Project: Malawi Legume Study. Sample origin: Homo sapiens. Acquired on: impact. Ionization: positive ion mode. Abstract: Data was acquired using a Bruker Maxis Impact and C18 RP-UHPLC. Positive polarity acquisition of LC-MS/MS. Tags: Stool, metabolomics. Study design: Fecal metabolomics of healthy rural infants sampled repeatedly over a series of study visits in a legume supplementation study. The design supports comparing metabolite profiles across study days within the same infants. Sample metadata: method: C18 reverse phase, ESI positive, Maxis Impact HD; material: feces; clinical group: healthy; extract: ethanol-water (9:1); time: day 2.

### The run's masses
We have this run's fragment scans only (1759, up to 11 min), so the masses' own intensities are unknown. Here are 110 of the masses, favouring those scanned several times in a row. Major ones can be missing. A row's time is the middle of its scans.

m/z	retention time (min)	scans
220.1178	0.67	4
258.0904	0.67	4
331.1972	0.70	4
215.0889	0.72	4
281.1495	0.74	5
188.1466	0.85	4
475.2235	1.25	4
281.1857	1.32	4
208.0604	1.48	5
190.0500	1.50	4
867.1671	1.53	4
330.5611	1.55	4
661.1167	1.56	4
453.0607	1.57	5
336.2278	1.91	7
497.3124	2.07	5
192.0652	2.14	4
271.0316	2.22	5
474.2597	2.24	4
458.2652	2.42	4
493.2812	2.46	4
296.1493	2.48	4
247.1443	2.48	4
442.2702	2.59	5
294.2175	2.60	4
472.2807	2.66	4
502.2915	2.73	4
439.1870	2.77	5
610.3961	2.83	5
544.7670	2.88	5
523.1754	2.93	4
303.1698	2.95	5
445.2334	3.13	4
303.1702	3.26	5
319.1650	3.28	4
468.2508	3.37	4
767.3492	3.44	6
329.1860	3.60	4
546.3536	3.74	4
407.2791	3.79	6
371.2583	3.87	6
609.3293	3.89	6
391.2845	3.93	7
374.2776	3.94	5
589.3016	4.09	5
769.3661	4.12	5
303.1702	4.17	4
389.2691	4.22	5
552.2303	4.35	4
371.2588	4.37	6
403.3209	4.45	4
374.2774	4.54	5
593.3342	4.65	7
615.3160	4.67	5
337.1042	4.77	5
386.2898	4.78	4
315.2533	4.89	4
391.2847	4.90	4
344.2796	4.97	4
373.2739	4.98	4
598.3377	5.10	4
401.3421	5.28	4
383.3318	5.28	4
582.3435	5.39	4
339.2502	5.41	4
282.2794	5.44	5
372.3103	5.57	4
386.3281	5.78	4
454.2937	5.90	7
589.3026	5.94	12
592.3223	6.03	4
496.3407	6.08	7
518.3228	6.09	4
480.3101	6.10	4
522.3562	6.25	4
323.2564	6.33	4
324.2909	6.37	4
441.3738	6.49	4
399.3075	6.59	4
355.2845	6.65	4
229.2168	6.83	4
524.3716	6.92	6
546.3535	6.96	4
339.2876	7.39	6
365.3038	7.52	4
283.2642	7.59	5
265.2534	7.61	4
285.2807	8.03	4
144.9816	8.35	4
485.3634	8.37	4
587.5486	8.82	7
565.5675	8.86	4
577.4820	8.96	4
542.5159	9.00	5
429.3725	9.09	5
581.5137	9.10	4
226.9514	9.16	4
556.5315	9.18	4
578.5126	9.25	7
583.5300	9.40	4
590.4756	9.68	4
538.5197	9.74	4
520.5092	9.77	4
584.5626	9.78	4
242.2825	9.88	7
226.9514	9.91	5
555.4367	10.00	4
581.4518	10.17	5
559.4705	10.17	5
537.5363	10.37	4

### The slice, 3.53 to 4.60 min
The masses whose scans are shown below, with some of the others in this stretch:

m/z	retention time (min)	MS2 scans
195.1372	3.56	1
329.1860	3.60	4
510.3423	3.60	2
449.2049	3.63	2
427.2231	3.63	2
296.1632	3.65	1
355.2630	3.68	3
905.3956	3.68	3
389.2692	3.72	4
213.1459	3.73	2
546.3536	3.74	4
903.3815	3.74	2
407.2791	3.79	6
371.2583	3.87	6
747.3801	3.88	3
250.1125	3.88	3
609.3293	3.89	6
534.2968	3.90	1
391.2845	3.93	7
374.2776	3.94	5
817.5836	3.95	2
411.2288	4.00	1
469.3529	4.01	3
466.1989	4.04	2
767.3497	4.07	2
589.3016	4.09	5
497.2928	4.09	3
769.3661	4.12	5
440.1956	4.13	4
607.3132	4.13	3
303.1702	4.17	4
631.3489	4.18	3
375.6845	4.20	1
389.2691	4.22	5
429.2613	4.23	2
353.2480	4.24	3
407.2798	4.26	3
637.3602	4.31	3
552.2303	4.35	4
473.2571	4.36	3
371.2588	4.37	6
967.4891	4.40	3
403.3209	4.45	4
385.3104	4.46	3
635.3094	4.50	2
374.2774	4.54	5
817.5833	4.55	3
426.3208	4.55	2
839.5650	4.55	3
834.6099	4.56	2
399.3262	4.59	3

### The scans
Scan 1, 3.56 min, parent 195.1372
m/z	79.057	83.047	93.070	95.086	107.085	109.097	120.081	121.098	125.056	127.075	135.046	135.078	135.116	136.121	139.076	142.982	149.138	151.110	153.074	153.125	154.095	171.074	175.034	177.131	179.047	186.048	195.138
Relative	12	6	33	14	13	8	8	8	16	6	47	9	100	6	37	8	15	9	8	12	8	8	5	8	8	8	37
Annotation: The ion is C12H19O2+. A better scan would help confirm this. (p = 0.98).
Assigned peaks: 93.070: C7H9+ loss of C5H10O2; 95.086: C7H11+ loss of C5H8O2; 107.085: C8H11+ loss of C4H8O2; 127.075: C7H11O2+ loss of C5H8; 135.116: C10H15+ loss of C2H4O2; 139.076: C8H11O2+ loss of C4H8; 195.138: precursor

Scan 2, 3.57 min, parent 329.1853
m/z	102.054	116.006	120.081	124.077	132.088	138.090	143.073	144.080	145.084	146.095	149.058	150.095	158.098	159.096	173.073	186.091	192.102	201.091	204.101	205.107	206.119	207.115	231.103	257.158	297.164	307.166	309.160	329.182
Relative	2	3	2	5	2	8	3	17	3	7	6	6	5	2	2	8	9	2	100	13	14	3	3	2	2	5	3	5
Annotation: Likely formula C19H24N2O3 ([M+H]+, ion C19H25N2O3+). (p = 0.84).
Chance of each structure for C19H24N2O3 [M+H]+: 7% CC(C)(C)c1cnc(CN2CCC(CC(=O)O)c3ccccc32)o1 (in silico); 6% CC(C)(C)c1coc(CN2CCC(CC(=O)O)c3ccccc32)n1 (in silico); 87% something else
Assigned peaks: 138.090: C8H12NO+ loss of C11H13NO2; 144.080: C10H10N+ loss of C9H15NO3; 146.095: C10H12N+ loss of C9H13NO3; 186.091: C12H12NO+ loss of C7H13NO2; 192.102: C11H14NO2+ loss of C8H11NO; 204.101: C12H14NO2+ loss of C7H11NO

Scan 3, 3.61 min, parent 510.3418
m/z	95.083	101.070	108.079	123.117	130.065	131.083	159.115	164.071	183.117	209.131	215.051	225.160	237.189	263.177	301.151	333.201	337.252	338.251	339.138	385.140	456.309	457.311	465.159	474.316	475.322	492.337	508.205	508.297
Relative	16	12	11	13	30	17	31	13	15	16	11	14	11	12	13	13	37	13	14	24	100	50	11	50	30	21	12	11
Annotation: Ion formula probably C28H48NO7+.

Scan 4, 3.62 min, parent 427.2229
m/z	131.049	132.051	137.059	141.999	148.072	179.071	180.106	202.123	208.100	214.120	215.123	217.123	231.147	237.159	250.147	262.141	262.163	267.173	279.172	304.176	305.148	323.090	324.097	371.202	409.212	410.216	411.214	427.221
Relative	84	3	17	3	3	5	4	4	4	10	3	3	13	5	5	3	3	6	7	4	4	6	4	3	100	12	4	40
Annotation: Likely formula C24H30N2O5 ([M+H]+, ion C24H31N2O5+). (p = 0.72).
Assigned peaks: 131.049: C9H7O+; 137.059: C8H9O2+; 179.071: C10H11O3+; 202.123: C13H16NO+; 237.159: C13H21N2O2+ loss of C11H10O3; 267.173: C19H23O+ loss of C5H8N2O4; 409.212: C24H29N2O4+ loss of H2O; 427.221: precursor

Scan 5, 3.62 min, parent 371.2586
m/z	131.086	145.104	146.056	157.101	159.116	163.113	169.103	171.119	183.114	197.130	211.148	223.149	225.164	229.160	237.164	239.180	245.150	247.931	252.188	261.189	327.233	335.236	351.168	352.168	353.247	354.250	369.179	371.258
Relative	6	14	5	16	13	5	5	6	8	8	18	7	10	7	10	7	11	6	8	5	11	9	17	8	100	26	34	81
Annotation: The ion is C24H35O3+. May be an in-source fragment. (p = 1.00).
Assigned peaks: 131.086: C10H11+; 157.101: C12H13+; 159.116: C12H15+; 211.148: C16H19+ loss of C8H16O3; 223.149: C17H19+ loss of C7H16O3; 225.164: C17H21+ loss of C7H14O3; 229.160: C16H21O+ loss of C8H14O2; 237.164: C18H21+ loss of C6H14O3; 239.180: C18H23+ loss of C6H12O3; 327.233: C22H31O2+ loss of C2H4O; 335.236: C24H31O+ loss of 2 H2O; 353.247: C24H33O2+ loss of H2O; 371.258: precursor

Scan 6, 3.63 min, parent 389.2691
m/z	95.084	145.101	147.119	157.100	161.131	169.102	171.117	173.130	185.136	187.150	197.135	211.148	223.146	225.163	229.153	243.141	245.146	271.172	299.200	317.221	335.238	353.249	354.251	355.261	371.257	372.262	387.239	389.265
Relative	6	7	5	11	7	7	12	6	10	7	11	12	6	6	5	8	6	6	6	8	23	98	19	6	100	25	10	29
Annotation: The ion is C24H37O4+. (p = 1.00). Likely class: Steroids and steroid derivatives.
Chance of each structure: 4% 3beta-Hydroxy-11-oxo-5beta-chol-8-en-24-oic Acid, CC(CCC(=O)O)C1CCC2C3=C(C(=O)CC21C)C1(C)CCC(O)CC1CC3 as [M+H]+; 4% 3,12-Diketocholanic acid, CC(CCC(=O)O)C1CCC2C3CCC4CC(=O)CCC4(C)C3CC(=O)C12C as [M+H]+; 3% 3beta,7alpha,12alpha-Trihydroxychol-5-en-24-oic Acid, CC(CCC(=O)O)C1CCC2C3C(O)C=C4CC(O)CCC4(C)C3CC(O)C12C as [M+H-H2O]+; 89% something else
Assigned peaks: 145.101: C11H13+; 169.102: C13H13+; 171.117: C13H15+; 211.148: C16H19+ loss of C8H18O4; 225.163: C17H21+ loss of C7H16O4; 299.200: C20H27O2+ loss of C4H10O2; 335.238: C24H31O+ loss of 3 H2O; 353.249: C24H33O2+ loss of 2 H2O; 371.257: C24H35O3+ loss of H2O; 389.265: precursor

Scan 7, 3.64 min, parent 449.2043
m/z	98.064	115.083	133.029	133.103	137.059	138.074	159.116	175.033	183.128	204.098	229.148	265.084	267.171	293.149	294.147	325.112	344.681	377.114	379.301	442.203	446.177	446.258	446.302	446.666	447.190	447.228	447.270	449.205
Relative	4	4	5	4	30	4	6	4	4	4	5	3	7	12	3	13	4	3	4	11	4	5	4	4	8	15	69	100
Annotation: Comes out with scan 4, and together they fit one molecule, C24H30N2O5, as [M+H]+ there and [M+Na]+ here. The ion is then C24H30N2NaO5+.

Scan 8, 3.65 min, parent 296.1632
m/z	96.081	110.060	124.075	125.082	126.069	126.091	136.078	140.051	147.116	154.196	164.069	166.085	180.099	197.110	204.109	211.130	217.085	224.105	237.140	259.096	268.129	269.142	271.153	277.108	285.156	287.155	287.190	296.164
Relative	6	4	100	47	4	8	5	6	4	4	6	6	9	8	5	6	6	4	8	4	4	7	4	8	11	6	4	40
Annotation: Ion formula probably C19H22NO2+. A better scan would help confirm this. (p = 0.76).
Assigned peaks: 96.081: C6H10N+; 110.060: C6H8NO+ loss of C13H14O; 124.075: C7H10NO+ loss of C12H12O; 126.091: C7H12NO+ loss of C12H10O; 147.116: C11H15+ loss of C8H7NO2; 296.164: precursor

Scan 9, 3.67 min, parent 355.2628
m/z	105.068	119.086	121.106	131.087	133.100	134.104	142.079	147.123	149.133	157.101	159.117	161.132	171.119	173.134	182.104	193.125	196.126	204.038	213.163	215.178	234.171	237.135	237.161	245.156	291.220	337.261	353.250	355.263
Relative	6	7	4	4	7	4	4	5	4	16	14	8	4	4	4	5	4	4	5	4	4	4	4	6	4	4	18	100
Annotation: The ion is C24H35O2+. A better scan would help confirm this.

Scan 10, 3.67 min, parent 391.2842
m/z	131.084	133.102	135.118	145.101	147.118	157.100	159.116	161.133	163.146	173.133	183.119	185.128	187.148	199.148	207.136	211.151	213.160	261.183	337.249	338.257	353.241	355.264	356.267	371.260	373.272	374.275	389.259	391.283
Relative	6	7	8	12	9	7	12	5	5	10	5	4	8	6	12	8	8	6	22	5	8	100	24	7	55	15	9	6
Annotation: Tentatively 3a,7k-chenodeoxy-cholic-acid, CC(CCC(=O)O)C1CCC2C3C(=O)CC4CC(O)CCC4(C)C3CCC12C or a related isomer (C24H38O4, [M+H]+). (p = 0.65). Likely class: Steroids and steroid derivatives.
Chance of each structure: 29% 3a,7k-chenodeoxy-cholic-acid, CC(CCC(=O)O)C1CCC2C3C(=O)CC4CC(O)CCC4(C)C3CCC12C as [M+H]+; 9% 3beta-Hydroxy-11-oxo-5beta-cholan-24-oic Acid, CC(CCC(=O)O)C1CCC2C3CCC4CC(O)CCC4(C)C3C(=O)CC12C as [M+H]+; 8% CC(CCC(=O)O)C1CCC2C3CC(=O)C4CC(O)CCC4(C)C3CCC12C as [M+H]+; 5% 6a,12a-Dihydroxylithocholic acid, CC(CCC(=O)O)C1CCC2C3CC(O)C4CC(O)CCC4(C)C3CC(O)C12C as [M+H-H2O]+; 3% CC(CCC(=O)O)C1CCC2C3CCC4CCCCC4(C)C3C(=O)C(O)C12C as [M+H]+; 46% something else
Assigned peaks: 133.102: C10H13+; 145.101: C11H13+; 157.100: C12H13+; 159.116: C12H15+; 161.133: C12H17+; 173.133: C13H17+; 187.148: C14H19+; 199.148: C15H19+ loss of C9H20O4; 261.183: C17H25O2+ loss of C7H14O2; 355.264: C24H35O2+ loss of 2 H2O; 373.272: C24H37O3+ loss of H2O; 391.283: precursor

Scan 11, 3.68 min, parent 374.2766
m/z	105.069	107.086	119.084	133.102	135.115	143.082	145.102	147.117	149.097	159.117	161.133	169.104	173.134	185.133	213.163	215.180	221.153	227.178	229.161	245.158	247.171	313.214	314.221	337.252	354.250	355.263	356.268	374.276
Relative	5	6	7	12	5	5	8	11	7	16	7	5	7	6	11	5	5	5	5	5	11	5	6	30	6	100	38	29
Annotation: Fragments with one fitting formula: 161.133 C12H17+, 159.117 C12H15+, 147.117 C11H15+, 133.102 C10H13+, 107.086 C8H11+. No formula scored well. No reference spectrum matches.

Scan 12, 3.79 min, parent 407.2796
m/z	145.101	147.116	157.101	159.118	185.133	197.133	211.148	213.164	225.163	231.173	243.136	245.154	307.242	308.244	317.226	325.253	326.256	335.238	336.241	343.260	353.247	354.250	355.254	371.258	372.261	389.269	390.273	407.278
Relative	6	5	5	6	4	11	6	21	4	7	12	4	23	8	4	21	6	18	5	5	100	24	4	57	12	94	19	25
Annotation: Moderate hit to 3-alpha-7-beta-12-keto, CC(CCC(=O)O)C1CCC2C3C(O)CC4CC(O)CCC4(C)C3CC(=O)C12C; C24H38O5 as [M+H]+. The formula is firmer than the structure. Class: Lipids and lipid-like molecules > Steroids and steroid derivatives.
Assigned peaks: 145.101: C11H13+; 147.116: C11H15+; 157.101: C12H13+; 185.133: C14H17+; 197.133: C15H17+; 211.148: C16H19+; 213.164: C16H21+ loss of C8H18O5; 231.173: C16H23O+ loss of C8H16O4; 245.154: C16H21O2+ loss of C8H18O3; 307.242: C23H31+; 317.226: C24H29+; 325.253: C23H33O+; 335.238: C24H31O+; 353.247: C24H33O2+ loss of 3 H2O; 371.258: C24H35O3+ loss of 2 H2O; 389.269: C24H37O4+ loss of H2O; 407.278: precursor

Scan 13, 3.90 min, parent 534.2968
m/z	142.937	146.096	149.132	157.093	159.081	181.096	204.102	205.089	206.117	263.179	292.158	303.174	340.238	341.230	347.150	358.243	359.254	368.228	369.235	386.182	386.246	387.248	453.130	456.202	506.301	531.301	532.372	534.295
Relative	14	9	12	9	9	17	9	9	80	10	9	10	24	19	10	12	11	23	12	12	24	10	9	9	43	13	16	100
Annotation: Losses from the precursor: CO to 506.301. Fragments with one fitting formula: 149.132 C11H17+, 146.096 C10H12N+. No formula scored well. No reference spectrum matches.

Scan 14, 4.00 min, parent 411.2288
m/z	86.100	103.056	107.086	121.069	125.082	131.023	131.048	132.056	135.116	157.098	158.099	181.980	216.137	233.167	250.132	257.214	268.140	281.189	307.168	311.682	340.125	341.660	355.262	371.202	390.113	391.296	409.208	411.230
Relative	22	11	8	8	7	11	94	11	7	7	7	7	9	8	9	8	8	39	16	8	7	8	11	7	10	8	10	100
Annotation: Fragments with one fitting formula: 135.116 C10H15+, 107.086 C8H11+. No formula scored well. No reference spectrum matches.

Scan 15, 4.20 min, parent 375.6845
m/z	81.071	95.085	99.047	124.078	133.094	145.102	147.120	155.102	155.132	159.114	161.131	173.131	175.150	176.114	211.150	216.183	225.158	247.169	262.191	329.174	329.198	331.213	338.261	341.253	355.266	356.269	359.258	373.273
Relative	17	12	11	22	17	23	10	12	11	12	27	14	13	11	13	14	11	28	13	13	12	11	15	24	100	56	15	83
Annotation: Fragments with one fitting formula: 145.102 C11H13+, 95.085 C7H11+. No formula scored well. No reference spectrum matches.

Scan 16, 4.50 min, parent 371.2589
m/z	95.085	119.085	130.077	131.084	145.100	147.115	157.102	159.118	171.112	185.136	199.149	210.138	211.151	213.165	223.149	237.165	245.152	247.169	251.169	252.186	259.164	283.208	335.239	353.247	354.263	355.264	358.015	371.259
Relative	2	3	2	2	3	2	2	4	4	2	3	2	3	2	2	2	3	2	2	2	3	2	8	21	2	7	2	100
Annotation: The ion is C24H35O3+. A better scan would help confirm this.

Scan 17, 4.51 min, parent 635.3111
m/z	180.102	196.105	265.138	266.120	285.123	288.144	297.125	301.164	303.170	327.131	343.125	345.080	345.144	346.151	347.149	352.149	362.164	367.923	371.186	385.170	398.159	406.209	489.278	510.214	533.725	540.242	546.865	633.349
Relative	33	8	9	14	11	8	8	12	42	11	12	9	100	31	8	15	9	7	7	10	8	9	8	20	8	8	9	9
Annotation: Likely formula C34H42N4O8 ([M+H]+, ion C34H43N4O8+). A better scan would help confirm this. (p = 0.74).
Assigned peaks: 180.102: C10H14NO2+; 265.138: C10H21N2O6+; 285.123: C16H17N2O3+; 288.144: C13H22NO6+; 303.170: C17H23N2O3+; 343.125: C13H19N4O7+; 345.144: C18H21N2O5+; 346.151: C15H24NO8+; 352.149: C16H22N3O6+; 385.170: C16H25N4O7+; 398.159: C22H24NO6+; 510.214: C28H32NO8+ loss of C6H11N3

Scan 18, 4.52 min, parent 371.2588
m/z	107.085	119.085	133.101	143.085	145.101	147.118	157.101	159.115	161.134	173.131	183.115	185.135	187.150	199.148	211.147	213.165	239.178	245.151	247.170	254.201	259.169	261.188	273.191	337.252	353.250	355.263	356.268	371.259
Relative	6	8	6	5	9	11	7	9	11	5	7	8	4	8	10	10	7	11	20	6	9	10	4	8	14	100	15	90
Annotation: The ion is C24H35O3+. May be an in-source fragment.

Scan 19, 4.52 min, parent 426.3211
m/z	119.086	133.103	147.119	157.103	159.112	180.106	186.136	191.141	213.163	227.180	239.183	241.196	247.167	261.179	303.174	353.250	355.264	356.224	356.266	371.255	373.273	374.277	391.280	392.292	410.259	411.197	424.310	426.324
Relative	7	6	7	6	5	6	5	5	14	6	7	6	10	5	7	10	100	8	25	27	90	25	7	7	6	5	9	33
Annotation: [M+NH4]+ of C24H40O5; probably cholic acid, CC(CCC(=O)O)C1CCC2C3C(O)CC4CC(O)CCC4(C)C3CC(O)C12C or a near isomer. (p = 0.77). Likely class: Steroids and steroid derivatives.
Chance of each structure for C24H40O5 [M+NH4]+: 11% cholic acid, CC(CCC(=O)O)C1CCC2C3C(O)CC4CC(O)CCC4(C)C3CC(O)C12C; 10% avicholic acid, CC(CCC(=O)O)C1C(O)CC2C3C(O)CC4CC(O)CCC4(C)C3CCC21C; 10% 1,3,12-Trihydroxycholan-24-oic acid, CC(CCC(=O)O)C1CCC2C3CCC4CC(O)CC(O)C4(C)C3CC(O)C12C; 8% CC(CCC(=O)O)C1CCC2C3C(O)CC4CC(O)CCC4(C)C3C(O)CC12C; 6% 3a,4b,12a-Trihydroxy-5b-cholanoic acid, CC(CCC(=O)O)C1CCC2C3CCC4C(O)C(O)CCC4(C)C3CC(O)C12C; 55% something else
Assigned peaks: 119.086: C9H11+; 213.163: C16H21+; 227.180: C17H23+; 355.264: C24H35O2+; 373.273: C24H37O3+ loss of 2 H2O + NH3; 426.324: precursor

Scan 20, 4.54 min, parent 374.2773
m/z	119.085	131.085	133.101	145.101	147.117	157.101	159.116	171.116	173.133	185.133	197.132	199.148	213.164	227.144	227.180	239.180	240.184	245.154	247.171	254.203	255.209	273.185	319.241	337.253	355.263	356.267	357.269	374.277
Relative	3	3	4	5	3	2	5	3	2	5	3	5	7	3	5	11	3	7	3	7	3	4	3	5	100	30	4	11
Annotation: Fragments with one fitting formula: 159.116 C12H15+, 145.101 C11H13+. No formula scored well. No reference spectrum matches.

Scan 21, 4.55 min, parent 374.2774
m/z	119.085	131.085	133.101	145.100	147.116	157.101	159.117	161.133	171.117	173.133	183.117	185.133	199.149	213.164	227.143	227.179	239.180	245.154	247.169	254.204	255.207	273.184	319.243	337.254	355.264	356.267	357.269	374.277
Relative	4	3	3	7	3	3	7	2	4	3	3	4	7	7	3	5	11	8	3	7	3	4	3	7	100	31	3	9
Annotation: Fragments with one fitting formula: 159.117 C12H15+, 145.100 C11H13+. No formula scored well. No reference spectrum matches.

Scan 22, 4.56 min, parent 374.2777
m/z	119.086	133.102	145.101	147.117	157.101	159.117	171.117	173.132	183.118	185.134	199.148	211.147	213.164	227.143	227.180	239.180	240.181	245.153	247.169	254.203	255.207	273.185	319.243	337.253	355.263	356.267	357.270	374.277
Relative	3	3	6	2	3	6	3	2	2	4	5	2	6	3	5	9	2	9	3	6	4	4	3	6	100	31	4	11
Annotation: Fragments with one fitting formula: 159.117 C12H15+, 145.101 C11H13+. No formula scored well. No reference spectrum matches.

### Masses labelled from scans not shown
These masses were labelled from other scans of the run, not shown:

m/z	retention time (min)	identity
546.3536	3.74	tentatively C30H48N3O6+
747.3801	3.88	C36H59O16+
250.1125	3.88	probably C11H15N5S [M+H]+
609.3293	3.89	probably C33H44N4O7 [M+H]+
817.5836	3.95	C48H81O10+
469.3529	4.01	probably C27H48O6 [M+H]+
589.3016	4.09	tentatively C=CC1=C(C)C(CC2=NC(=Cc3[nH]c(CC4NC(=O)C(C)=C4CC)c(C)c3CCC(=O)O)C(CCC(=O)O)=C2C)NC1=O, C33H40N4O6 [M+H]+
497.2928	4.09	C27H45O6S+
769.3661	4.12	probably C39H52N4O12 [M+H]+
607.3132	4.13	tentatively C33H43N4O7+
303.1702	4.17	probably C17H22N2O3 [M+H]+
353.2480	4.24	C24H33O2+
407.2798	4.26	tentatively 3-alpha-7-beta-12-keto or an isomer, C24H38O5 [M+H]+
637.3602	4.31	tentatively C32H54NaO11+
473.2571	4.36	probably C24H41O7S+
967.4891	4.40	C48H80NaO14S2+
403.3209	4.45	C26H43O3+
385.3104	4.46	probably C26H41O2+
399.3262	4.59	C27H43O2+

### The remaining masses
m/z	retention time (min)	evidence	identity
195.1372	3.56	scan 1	probably C12H19O2+
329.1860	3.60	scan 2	probably C19H24N2O3 [M+H]+
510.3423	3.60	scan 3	tentatively C28H48NO7+
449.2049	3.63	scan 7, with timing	probably [M+Na]+ of the molecule that gives 427.2231 (C24H30N2O5)
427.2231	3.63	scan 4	probably C24H30N2O5 [M+H]+
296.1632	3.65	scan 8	tentatively C19H22NO2+
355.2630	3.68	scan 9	probably C24H35O2+
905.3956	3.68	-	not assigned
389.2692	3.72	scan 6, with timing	probably [M+H-H2O]+ of the molecule that gives 407.2791 (tentatively 3-alpha-7-beta-12-keto or an isomer)
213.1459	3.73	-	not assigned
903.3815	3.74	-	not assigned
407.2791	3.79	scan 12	tentatively 3-alpha-7-beta-12-keto or an isomer, C24H38O5 [M+H]+
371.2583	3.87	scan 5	C24H35O3+
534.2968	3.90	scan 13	not assigned
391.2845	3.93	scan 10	tentatively 3a,7k-chenodeoxy-cholic-acid or an isomer, C24H38O4 [M+H]+
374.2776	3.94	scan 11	not assigned
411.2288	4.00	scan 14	not assigned
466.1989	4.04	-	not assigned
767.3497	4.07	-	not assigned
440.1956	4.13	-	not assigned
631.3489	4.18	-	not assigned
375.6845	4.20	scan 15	not assigned
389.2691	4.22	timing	probably [M+H-H2O]+ of the molecule that gives 407.2798 (tentatively 3-alpha-7-beta-12-keto or an isomer)
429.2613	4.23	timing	probably [M+Na]+ of the molecule that gives 407.2798 (tentatively 3-alpha-7-beta-12-keto or an isomer)
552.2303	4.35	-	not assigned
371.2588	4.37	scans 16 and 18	probably C24H35O3+
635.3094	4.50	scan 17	probably C34H42N4O8 [M+H]+
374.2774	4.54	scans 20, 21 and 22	not assigned
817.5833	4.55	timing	probably [2M+H]+ of the molecule that gives 426.3208 (likely cholic acid or an isomer)
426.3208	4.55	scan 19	likely cholic acid or an isomer, C24H40O5 [M+NH4]+
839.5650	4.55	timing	probably [2M+Na]+ of the molecule that gives 426.3208 (likely cholic acid or an isomer)
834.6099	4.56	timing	probably [2M+NH4]+ of the molecule that gives 426.3208 (likely cholic acid or an isomer)

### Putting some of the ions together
- At 3.63 min, 2 masses probably come from one molecule, C24H30N2O5: 427.2231 [M+H]+ and 449.2049 [M+Na]+.
- At 3.79 min, 2 masses probably come from one molecule, tentatively 3-alpha-7-beta-12-keto or an isomer (C24H38O5): 407.2791 [M+H]+ and 389.2692 [M+H-H2O]+.
- At 4.26 min, 3 masses probably come from one molecule, tentatively 3-alpha-7-beta-12-keto or an isomer (C24H38O5): 407.2798 [M+H]+, 429.2613 [M+Na]+ and 389.2691 [M+H-H2O]+.
- At 4.55 min, 4 masses probably come from one molecule, likely cholic acid or an isomer (C24H40O5): 426.3208 [M+NH4]+, 817.5833 [2M+H]+, 839.5650 [2M+Na]+ and 834.6099 [2M+NH4]+.